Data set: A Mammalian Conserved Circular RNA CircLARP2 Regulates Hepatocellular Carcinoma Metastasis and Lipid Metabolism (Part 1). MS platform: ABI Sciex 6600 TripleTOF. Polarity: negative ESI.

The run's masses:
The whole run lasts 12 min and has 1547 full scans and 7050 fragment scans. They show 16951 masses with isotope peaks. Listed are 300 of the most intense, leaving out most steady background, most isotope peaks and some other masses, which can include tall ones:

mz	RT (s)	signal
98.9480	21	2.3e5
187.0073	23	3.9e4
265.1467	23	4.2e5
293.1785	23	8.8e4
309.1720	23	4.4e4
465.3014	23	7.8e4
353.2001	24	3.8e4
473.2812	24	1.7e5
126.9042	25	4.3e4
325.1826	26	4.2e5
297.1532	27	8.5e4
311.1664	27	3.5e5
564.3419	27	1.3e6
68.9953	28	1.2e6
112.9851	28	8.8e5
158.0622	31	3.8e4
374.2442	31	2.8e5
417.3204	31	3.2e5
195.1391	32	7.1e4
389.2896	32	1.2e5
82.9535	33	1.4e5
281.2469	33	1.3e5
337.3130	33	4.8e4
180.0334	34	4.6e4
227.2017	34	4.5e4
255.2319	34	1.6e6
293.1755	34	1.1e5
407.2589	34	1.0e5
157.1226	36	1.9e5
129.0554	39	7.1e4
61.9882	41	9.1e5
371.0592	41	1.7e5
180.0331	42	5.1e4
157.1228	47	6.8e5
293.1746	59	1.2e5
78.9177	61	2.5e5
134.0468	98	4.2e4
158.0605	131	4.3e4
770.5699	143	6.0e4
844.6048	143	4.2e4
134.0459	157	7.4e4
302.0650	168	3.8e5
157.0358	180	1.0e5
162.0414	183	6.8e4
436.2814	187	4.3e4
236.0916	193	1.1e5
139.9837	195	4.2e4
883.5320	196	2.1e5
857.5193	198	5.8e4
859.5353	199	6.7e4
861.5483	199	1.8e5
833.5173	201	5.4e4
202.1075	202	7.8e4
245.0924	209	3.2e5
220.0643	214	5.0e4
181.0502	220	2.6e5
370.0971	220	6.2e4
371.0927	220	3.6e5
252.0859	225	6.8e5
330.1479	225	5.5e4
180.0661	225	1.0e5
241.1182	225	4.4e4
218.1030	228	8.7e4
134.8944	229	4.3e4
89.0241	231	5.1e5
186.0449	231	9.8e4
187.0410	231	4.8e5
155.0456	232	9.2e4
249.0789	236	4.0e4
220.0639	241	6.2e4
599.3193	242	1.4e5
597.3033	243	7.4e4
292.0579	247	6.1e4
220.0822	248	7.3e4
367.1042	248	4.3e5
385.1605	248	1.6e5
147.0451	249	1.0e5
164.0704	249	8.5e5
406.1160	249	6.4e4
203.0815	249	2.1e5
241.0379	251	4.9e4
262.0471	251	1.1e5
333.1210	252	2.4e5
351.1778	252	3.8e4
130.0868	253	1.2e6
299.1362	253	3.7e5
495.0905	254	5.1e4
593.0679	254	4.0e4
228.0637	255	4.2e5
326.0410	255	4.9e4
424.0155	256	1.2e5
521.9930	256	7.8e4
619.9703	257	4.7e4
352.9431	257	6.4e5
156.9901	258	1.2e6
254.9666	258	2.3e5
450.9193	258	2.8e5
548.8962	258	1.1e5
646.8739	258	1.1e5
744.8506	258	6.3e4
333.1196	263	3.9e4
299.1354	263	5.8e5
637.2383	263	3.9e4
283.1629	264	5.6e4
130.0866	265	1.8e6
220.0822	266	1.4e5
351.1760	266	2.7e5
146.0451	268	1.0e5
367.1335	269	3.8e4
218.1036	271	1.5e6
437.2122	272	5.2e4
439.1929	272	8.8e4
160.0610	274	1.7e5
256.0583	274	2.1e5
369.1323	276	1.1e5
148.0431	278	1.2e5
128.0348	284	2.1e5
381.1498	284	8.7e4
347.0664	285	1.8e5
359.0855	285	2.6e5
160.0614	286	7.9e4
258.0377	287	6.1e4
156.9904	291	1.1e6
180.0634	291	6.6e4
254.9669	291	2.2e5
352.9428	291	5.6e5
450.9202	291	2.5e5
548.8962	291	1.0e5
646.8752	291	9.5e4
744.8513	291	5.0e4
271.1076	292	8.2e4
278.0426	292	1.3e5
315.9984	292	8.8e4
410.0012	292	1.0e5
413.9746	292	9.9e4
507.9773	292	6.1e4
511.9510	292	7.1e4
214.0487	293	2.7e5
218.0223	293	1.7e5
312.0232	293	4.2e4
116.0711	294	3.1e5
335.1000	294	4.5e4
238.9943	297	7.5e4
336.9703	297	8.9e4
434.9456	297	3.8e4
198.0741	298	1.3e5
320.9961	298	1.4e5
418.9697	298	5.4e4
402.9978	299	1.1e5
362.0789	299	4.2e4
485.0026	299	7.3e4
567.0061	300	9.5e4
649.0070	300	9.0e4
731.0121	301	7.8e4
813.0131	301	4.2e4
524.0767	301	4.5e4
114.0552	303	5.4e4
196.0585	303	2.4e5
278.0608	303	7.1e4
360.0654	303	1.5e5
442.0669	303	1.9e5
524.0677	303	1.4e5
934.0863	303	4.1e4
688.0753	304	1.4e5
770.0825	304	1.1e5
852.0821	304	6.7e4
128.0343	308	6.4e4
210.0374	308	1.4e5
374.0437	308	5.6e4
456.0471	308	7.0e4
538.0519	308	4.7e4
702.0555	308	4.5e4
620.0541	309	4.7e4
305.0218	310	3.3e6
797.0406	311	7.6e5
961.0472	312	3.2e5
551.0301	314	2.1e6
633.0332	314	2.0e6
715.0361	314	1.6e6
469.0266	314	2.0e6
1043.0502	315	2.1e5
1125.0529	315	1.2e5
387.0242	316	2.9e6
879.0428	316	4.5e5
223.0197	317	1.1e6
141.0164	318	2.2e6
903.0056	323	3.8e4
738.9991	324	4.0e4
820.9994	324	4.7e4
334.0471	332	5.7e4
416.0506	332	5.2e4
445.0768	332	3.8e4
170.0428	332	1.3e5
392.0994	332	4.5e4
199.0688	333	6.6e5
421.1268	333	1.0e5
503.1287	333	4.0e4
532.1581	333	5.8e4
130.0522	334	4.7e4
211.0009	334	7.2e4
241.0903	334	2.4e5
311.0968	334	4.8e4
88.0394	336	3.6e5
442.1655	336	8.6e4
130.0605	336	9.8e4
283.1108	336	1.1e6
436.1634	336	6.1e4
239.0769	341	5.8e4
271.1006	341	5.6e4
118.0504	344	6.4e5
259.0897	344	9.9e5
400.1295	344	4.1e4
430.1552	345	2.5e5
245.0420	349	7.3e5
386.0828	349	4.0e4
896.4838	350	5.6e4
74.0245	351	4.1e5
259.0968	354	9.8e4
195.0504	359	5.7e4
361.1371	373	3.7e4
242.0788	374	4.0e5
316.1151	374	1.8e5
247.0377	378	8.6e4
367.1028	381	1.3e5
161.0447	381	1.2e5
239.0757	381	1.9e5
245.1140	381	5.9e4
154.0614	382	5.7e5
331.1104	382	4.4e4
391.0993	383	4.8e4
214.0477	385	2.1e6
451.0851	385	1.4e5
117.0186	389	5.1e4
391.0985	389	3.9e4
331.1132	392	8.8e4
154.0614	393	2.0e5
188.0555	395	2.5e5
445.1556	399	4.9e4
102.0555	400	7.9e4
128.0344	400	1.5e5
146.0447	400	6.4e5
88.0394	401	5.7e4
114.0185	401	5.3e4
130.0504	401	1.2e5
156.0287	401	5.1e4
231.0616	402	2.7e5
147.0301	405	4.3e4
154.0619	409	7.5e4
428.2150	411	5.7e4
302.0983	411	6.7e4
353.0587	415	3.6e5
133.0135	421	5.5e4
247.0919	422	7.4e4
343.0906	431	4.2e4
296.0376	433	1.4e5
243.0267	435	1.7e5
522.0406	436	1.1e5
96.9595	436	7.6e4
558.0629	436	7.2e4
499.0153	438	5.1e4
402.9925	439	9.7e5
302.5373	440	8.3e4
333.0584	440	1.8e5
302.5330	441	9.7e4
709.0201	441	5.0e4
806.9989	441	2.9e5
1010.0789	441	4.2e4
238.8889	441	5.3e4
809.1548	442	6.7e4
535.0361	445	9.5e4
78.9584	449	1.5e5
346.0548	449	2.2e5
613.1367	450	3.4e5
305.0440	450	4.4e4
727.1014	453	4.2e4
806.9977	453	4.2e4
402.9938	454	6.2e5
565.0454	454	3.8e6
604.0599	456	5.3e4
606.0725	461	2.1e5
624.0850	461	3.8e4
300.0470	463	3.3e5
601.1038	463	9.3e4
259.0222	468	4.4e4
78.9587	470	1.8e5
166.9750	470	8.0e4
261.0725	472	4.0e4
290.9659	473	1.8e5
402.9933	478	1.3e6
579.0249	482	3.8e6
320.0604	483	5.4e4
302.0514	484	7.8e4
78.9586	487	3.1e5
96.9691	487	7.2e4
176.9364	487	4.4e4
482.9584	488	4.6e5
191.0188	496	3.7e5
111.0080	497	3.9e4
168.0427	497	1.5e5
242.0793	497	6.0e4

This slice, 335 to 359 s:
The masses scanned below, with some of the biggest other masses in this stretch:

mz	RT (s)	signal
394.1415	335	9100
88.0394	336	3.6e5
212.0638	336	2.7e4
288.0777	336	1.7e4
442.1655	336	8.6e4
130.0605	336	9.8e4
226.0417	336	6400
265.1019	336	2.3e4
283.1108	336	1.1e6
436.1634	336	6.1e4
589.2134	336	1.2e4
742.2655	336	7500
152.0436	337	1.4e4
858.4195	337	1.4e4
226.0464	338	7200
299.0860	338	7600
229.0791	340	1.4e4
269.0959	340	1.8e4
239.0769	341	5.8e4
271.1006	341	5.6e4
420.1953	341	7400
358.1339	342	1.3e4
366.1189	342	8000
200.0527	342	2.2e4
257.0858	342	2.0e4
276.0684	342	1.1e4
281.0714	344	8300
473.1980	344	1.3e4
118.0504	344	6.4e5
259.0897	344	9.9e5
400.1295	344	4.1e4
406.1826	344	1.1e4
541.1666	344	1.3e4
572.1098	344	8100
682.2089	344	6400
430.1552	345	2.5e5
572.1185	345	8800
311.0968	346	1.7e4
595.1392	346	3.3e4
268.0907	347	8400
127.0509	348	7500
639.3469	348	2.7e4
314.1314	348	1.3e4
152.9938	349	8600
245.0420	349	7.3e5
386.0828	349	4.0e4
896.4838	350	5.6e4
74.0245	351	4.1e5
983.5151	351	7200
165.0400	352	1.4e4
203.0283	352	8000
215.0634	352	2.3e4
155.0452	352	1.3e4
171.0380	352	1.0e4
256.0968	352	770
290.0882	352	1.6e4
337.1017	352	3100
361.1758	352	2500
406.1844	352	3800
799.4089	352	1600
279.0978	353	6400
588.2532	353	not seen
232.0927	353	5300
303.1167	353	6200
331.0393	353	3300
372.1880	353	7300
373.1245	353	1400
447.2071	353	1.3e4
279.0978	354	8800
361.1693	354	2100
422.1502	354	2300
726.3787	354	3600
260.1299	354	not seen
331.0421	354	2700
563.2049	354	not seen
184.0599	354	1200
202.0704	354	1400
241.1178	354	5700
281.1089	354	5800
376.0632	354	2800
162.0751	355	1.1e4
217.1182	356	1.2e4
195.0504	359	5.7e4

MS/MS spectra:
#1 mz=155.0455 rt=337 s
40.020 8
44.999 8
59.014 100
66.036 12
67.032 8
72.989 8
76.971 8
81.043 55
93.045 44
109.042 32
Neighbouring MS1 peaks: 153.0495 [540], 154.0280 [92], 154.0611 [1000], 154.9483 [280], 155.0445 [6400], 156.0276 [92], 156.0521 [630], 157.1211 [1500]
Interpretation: Ion formula C6H7N2O3-; adduct and structure open. Estimated probability 1.00.
Peak formulas, by exact mass: m/z 40.020 C2H2N-; m/z 44.999 CHO2-; m/z 59.014 C2H3O2- (C4H4N2O lost); m/z 66.036 C4H4N- (C2H3NO3 lost); m/z 93.045 C5H5N2- (CH2O3 lost); m/z 109.042 C5H5N2O- (CH2O2 lost)

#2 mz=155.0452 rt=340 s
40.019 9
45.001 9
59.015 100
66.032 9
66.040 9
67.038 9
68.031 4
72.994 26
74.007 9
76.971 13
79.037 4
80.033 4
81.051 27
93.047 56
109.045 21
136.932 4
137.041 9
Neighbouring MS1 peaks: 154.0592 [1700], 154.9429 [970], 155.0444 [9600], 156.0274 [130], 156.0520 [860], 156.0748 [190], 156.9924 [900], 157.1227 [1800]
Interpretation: Small ions: 72.994 C2HO3-, 40.019 C2H2N-.

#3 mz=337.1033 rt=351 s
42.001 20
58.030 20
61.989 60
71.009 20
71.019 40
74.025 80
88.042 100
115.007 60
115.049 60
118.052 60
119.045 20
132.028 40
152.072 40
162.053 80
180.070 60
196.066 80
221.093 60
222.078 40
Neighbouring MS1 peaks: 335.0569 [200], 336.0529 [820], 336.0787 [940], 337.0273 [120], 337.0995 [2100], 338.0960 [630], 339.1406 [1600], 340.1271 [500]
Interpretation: Tentative composition C15H17N2O7-. This scan alone may not settle the call. Estimated probability 0.69.
Peak formulas, by exact mass: m/z 58.030 C2H4NO-; m/z 74.025 C2H4NO2-; m/z 119.045 C3H7N2O3-; m/z 152.072 C8H10NO2-; m/z 221.093 C11H13N2O3-; m/z 222.078 C11H12NO4-

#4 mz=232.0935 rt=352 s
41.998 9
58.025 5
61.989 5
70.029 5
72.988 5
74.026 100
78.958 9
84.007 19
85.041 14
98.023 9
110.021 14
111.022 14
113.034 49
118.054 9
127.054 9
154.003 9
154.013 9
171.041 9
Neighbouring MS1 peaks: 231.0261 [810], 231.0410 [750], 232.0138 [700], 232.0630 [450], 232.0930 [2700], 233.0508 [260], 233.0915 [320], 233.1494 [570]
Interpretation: Tentative composition C8H14N3O5-. Estimated probability 0.51.
Peak formulas, by exact mass: m/z 41.998 CNO-; m/z 70.029 C3H4NO-; m/z 74.026 C2H4NO2-; m/z 85.041 C3H5N2O-; m/z 154.013 C6H4NO4-; m/z 171.041 C6H7N2O4- (C2H7NO lost)

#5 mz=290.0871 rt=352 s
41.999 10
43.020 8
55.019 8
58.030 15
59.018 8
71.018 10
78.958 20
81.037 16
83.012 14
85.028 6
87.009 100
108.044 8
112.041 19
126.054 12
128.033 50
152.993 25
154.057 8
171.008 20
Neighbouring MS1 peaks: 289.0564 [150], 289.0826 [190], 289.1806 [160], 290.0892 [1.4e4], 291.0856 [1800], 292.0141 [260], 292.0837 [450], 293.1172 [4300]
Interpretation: Ion C11H16NO8-, likely [M-H]- of C11H17NO8; structure open. Estimated probability 0.90.
Peak formulas, by exact mass: m/z 41.999 CNO-; m/z 43.020 C2H3O-; m/z 55.019 C3H3O-; m/z 58.030 C2H4NO-; m/z 87.009 C3H3O3-; m/z 112.041 C5H6NO2-
Structure candidates for C11H17NO8 [M-H]-, most likely first: 5-N-Acetyl-2-deoxy-2,3-didehydro-neuraminic acid, CC(=O)NC1C(O)C=C(C(=O)O)OC1C(O)C(O)CO: 0.33; N-acetyl-2,7-anhydro-alpha-neuraminic acid, CC(=O)NC1C(O)CC2(C(=O)O)OC(C(O)CO)C1O2: 0.10; C=C(OC1C(O)C(CO)OC(O)C1NC(C)=O)C(=O)O: 0.08; CC(=O)NC1C=C(C(=O)O)OC(C(O)C(O)CO)C1O: 0.07; not listed: 0.42

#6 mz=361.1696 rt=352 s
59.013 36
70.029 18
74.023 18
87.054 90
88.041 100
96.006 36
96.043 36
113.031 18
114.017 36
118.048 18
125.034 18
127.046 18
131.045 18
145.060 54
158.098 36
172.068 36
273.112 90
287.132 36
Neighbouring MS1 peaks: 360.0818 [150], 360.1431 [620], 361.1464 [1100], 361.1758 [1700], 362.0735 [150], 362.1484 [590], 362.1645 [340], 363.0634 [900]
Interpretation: Small ions: 158.098 C11H12N-, 145.060 C5H9N2O3-, 88.041 C3H6NO2-, 70.029 C3H4NO-, 59.013 C2H3O2-.

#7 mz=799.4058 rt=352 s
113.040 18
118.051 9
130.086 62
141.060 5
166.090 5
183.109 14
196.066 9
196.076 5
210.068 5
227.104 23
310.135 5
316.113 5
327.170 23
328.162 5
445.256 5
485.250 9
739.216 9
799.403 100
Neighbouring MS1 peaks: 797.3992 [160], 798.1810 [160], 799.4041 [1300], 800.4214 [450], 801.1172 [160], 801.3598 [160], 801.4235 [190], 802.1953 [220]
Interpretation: Small ions: 118.051 C4H8NO3-, 113.040 C9H5-.

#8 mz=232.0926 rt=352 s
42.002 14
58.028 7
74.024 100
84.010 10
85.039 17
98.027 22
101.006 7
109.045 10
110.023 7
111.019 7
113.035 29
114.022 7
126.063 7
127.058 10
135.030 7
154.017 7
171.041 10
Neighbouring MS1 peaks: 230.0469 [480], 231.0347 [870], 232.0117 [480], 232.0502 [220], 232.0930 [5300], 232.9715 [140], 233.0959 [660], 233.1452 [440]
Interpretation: Tentative composition C8H14N3O5-. Estimated probability 0.51.
Peak formulas, by exact mass: m/z 74.024 C2H4NO2-; m/z 84.010 C3H2NO2-; m/z 85.039 C3H5N2O-; m/z 111.019 C4H3N2O2-; m/z 113.035 C4H5N2O2-; m/z 135.030 C4H7O5- (C4H7N3 lost); m/z 171.041 C6H7N2O4- (C2H7NO lost)

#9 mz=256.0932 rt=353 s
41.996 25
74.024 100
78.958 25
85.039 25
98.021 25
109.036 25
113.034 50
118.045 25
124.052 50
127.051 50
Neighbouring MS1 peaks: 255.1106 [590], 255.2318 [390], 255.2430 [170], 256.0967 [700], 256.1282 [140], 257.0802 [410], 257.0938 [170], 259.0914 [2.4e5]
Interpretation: Ion formula C8H19NO6P-; adduct and structure open. This scan alone may not settle the call.

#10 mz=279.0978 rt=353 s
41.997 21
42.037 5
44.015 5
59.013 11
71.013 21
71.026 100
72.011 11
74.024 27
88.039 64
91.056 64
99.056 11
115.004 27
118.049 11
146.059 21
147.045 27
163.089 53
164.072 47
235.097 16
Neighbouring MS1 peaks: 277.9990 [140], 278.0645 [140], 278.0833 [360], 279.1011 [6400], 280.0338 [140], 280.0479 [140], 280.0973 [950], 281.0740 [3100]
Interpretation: [M-H]- of C13H16N2O5; probably H-phe-asp-oh, NC(Cc1ccccc1)C(=O)NC(CC(=O)O)C(=O)O or a near isomer. Estimated probability 0.74.
Peak formulas, by exact mass: m/z 44.015 CH2NO-; m/z 59.013 C2H3O2-; m/z 71.013 C3H3O2-; m/z 71.026 C2H3N2O-; m/z 74.024 C2H4NO2-; m/z 88.039 C3H6NO2-; m/z 91.056 C7H7-; m/z 99.056 C4H7N2O-; m/z 115.004 C4H3O4-; m/z 118.049 C4H8NO3-; m/z 147.045 C9H7O2-; m/z 163.089 C9H11N2O-; m/z 164.072 C9H10NO2-

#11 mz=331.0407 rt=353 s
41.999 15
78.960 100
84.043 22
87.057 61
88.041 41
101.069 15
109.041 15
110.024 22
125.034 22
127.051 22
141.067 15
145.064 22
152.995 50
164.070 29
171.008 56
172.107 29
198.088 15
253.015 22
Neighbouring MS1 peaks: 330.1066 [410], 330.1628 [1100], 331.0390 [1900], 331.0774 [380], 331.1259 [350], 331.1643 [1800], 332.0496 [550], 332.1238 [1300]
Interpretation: Tentative composition C9H16O11P-. This scan alone may not settle the call. The spectrum may be mixed.

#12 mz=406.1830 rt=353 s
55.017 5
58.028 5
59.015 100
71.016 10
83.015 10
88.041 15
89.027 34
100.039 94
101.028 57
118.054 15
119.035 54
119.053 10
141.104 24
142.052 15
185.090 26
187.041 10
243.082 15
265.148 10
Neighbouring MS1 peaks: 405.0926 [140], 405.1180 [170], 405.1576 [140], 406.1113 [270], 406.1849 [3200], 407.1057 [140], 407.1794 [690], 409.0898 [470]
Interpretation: Ion C16H28N3O9-, likely [M-H]- of C16H29N3O9; structure open. This scan alone may not settle the call. Estimated probability 0.81.
Peak formulas, by exact mass: m/z 83.015 C4H3O2-; m/z 88.041 C3H6NO2-; m/z 100.039 C4H6NO2-; m/z 119.035 C4H7O4-; m/z 141.104 C7H13N2O-; m/z 142.052 C6H8NO3-; m/z 187.041 C11H7O3-; m/z 243.082 C6H15N2O8-

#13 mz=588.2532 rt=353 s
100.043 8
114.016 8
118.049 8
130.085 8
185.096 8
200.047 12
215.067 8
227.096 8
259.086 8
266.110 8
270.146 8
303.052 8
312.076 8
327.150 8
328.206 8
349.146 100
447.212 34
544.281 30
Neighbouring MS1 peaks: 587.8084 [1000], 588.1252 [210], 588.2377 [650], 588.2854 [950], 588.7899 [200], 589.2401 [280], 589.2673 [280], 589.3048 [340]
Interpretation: Formula candidates: C27H43NO11P- 0.10. Small ions: 118.049 C4H8NO3-.

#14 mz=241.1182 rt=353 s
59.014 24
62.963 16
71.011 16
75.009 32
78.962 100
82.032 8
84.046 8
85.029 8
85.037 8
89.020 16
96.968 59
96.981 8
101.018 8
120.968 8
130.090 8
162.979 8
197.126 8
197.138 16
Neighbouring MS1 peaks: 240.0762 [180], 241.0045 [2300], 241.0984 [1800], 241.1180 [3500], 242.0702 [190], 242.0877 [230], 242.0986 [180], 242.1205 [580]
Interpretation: Small ions: 84.046 C4H6NO-, 75.009 C2H3O3-, 59.014 C2H3O2-. The spectrum may be mixed.

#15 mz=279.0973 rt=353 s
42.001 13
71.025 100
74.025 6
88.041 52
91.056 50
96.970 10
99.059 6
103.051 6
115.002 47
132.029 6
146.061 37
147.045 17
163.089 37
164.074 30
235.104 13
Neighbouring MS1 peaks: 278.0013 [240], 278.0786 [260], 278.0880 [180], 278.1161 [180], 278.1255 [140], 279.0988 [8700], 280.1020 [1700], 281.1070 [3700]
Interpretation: Ion formula C13H15N2O5-; adduct and structure open. Estimated probability 1.00. Likely class: Carboxylic acids and derivatives.
Peak formulas, by exact mass: m/z 71.025 C2H3N2O-; m/z 74.025 C2H4NO2-; m/z 88.041 C3H6NO2-; m/z 91.056 C7H7-; m/z 103.051 C3H7N2O2-; m/z 115.002 C4H3O4-; m/z 132.029 C4H6NO4-; m/z 146.061 C9H8NO-; m/z 147.045 C9H7O2-; m/z 163.089 C9H11N2O-

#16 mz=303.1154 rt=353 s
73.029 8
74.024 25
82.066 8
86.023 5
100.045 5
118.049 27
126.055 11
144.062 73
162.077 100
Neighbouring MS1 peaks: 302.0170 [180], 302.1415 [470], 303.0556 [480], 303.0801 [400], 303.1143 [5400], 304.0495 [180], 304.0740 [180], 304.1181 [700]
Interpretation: Small ions: 118.049 C4H8NO3-, 82.066 C5H8N-, 74.024 C2H4NO2-, 73.029 C3H5O2-.

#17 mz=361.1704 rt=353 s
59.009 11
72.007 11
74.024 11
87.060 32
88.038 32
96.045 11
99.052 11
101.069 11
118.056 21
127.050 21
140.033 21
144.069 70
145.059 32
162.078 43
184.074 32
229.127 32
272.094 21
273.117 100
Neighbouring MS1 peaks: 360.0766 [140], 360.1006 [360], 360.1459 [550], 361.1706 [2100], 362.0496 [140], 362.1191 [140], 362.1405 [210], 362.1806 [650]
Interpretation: Losses from the precursor: C5H8O4 to 229.127. Small ions: 74.024 C2H4NO2-.

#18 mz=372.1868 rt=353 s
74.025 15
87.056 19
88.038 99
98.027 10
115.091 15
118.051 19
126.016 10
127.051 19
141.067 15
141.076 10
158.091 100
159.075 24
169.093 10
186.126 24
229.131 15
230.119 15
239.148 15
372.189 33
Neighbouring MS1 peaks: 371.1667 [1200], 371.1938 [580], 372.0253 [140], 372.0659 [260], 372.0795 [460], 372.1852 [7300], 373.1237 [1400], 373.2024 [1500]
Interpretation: Tentative composition C15H26N5O6-. Estimated probability 0.50.
Peak formulas, by exact mass: m/z 74.025 C2H4NO2-; m/z 87.056 C3H7N2O-; m/z 118.051 C4H8NO3-; m/z 127.051 C5H7N2O2-; m/z 141.067 C6H9N2O2-; m/z 186.126 C8H16N3O2-; m/z 229.131 C9H17N4O3-; m/z 372.189 C15H26N5O6- precursor
Structure candidates for C15H27N5O6 [M-H]-, most likely first: CC(N)C(=O)NC(C)C(=O)NC(C)C(=O)NC(C)C(=O)NC(C)C(=O)O: 0.32; not listed: 0.68

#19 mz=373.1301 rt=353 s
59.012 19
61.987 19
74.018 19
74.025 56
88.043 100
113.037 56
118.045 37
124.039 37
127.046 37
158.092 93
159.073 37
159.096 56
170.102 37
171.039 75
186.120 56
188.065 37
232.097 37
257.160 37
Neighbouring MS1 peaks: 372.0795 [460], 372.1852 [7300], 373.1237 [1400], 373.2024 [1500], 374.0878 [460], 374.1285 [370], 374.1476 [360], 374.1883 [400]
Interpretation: Small ions: 171.039 C6H7N2O4-, 74.025 C2H4NO2-.

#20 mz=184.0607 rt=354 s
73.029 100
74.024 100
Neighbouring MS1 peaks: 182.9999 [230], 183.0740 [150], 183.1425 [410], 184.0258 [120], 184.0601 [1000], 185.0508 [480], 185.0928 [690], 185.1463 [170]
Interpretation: Tentative composition C6H11NNaO4-. This ion alone may not settle the call. Estimated probability 0.81.
Peak formulas, by exact mass: m/z 73.029 C3H5O2-; m/z 74.024 C2H4NO2-

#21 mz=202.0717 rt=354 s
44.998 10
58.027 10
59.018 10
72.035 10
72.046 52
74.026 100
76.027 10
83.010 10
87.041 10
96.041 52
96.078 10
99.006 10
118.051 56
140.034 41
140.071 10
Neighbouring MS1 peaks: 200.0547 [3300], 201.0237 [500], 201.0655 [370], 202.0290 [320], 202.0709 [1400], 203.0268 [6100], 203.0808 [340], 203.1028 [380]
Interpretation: Tentative composition C8H12NO5-.

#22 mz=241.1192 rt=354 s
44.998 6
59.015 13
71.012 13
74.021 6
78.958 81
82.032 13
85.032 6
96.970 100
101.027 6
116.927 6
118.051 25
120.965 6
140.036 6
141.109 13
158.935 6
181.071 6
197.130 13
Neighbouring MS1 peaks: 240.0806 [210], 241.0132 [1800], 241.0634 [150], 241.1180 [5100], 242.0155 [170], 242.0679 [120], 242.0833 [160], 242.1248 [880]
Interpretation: Losses from the precursor: CO2 to 197.130. Small ions: 118.051 C4H8NO3-.

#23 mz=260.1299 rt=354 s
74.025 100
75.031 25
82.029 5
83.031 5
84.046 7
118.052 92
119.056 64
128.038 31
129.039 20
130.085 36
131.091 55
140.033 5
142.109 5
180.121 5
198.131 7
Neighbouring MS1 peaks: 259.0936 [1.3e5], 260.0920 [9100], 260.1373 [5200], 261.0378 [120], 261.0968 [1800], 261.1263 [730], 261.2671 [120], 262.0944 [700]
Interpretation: Small ions: 84.046 C4H6NO-, 74.025 C2H4NO2-.

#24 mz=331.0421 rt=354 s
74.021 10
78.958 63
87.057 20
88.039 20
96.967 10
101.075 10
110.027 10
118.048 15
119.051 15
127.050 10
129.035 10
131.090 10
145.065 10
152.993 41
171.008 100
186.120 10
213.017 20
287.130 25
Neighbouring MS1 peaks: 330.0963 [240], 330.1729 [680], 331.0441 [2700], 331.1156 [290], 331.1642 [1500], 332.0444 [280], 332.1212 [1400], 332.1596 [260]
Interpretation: Ion C9H16O11P-, likely [M-H]- of C9H17O11P; structure open. Much of the strong signal is not assigned to this ion.

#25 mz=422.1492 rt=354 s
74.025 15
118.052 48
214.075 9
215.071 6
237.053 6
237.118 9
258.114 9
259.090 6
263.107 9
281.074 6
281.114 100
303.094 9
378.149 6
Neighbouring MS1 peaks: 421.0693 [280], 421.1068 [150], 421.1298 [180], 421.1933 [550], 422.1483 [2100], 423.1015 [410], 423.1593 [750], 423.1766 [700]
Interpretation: Small ions: 74.025 C2H4NO2-.

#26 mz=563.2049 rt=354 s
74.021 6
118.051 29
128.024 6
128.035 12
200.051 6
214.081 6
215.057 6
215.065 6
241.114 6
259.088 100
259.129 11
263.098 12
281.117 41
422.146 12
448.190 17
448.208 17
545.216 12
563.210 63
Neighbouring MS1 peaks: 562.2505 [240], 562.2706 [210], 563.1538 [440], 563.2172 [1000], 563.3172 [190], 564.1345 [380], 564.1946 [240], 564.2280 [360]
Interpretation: Small ions: 128.035 C5H6NO3-, 118.051 C4H8NO3-.

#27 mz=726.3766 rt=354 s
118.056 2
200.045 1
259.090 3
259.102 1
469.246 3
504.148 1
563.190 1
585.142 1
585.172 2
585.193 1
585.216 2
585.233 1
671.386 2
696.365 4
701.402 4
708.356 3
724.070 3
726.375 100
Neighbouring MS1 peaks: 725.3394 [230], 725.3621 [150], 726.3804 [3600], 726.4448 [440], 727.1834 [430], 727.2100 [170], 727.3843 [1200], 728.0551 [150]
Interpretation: Losses from the precursor: CH2O to 696.365.

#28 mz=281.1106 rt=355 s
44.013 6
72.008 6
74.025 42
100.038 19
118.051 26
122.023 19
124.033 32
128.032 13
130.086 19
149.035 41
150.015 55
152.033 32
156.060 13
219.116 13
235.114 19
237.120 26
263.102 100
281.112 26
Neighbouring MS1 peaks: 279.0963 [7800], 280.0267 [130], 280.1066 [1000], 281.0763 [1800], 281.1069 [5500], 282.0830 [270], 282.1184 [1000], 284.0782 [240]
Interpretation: Losses from the precursor: CO2 to 237.120. Small ions: 118.051 C4H8NO3-, 74.025 C2H4NO2-, 72.008 C2H2NO2-.

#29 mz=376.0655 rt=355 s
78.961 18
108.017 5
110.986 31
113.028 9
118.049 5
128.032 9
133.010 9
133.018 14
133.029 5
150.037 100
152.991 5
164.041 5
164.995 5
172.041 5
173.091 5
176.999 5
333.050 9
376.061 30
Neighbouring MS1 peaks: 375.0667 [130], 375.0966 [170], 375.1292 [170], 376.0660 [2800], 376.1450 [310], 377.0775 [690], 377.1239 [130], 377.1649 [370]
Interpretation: Ion C11H15N5O8P-, likely [M-H]- of C11H16N5O8P; structure open.

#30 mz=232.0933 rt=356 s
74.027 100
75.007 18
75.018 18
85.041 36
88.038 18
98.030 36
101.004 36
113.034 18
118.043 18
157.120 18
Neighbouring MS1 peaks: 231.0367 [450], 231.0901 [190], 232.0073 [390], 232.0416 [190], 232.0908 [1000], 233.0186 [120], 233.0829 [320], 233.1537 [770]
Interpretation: Small ions: 85.041 C3H5N2O-, 75.007 C2H3O3-.

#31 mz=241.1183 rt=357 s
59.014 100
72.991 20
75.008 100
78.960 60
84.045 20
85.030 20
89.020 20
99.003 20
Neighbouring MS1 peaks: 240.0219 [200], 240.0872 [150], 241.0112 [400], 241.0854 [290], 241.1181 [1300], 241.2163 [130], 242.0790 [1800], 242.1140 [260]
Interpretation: Small ions: 85.030 C4H5O2-, 75.008 C2H3O3-, 59.014 C2H3O2-.

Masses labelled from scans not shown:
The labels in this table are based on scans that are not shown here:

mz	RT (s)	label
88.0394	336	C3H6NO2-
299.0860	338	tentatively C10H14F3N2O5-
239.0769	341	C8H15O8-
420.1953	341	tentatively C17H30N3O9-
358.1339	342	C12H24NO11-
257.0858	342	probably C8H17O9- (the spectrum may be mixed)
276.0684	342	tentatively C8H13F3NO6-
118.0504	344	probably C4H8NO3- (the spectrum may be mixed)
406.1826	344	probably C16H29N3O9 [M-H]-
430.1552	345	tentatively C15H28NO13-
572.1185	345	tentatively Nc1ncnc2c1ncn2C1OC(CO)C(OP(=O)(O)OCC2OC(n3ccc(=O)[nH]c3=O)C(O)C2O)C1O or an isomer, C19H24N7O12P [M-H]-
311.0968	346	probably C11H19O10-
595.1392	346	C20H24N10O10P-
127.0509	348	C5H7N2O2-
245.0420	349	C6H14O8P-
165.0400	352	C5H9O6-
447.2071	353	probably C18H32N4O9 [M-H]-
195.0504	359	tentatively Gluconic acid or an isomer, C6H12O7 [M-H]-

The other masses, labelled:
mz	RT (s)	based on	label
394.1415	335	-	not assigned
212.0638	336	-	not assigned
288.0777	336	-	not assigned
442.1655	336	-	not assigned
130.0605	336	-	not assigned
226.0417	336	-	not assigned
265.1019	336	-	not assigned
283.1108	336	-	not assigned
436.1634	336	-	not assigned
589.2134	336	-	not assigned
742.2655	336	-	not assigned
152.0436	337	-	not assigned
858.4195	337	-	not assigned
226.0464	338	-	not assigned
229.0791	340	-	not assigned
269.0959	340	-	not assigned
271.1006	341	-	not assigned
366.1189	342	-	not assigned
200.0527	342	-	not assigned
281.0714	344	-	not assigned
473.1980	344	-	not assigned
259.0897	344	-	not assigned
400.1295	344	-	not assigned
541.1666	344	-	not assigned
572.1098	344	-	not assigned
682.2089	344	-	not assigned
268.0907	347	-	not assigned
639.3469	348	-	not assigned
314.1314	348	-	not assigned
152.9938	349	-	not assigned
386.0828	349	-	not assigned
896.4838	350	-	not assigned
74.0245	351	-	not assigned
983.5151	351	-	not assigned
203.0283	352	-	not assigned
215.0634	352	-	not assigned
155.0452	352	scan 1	C6H7N2O3-
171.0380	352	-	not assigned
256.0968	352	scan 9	probably C8H19NO6P-
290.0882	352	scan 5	probably C11H17NO8 [M-H]-
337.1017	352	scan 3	tentatively C15H17N2O7-
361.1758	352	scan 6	not assigned
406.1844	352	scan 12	probably C16H29N3O9 [M-H]-
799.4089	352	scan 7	not assigned
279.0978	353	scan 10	likely H-phe-asp-oh or an isomer, C13H16N2O5 [M-H]-
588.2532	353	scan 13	not assigned
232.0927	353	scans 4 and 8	tentatively C8H14N3O5-
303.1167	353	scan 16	not assigned
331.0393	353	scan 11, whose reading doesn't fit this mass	not assigned
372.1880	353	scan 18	tentatively C15H26N5O6-
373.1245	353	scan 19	not assigned
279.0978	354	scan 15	C13H15N2O5-
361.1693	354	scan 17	not assigned
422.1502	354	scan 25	not assigned
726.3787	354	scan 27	not assigned
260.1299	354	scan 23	not assigned
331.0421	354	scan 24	probably C9H17O11P [M-H]- (the spectrum may be mixed)
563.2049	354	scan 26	not assigned
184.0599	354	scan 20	tentatively C6H11NNaO4-
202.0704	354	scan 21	tentatively C8H12NO5-
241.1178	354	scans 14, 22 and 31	not assigned
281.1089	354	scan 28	not assigned
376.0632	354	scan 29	probably C11H16N5O8P [M-H]-
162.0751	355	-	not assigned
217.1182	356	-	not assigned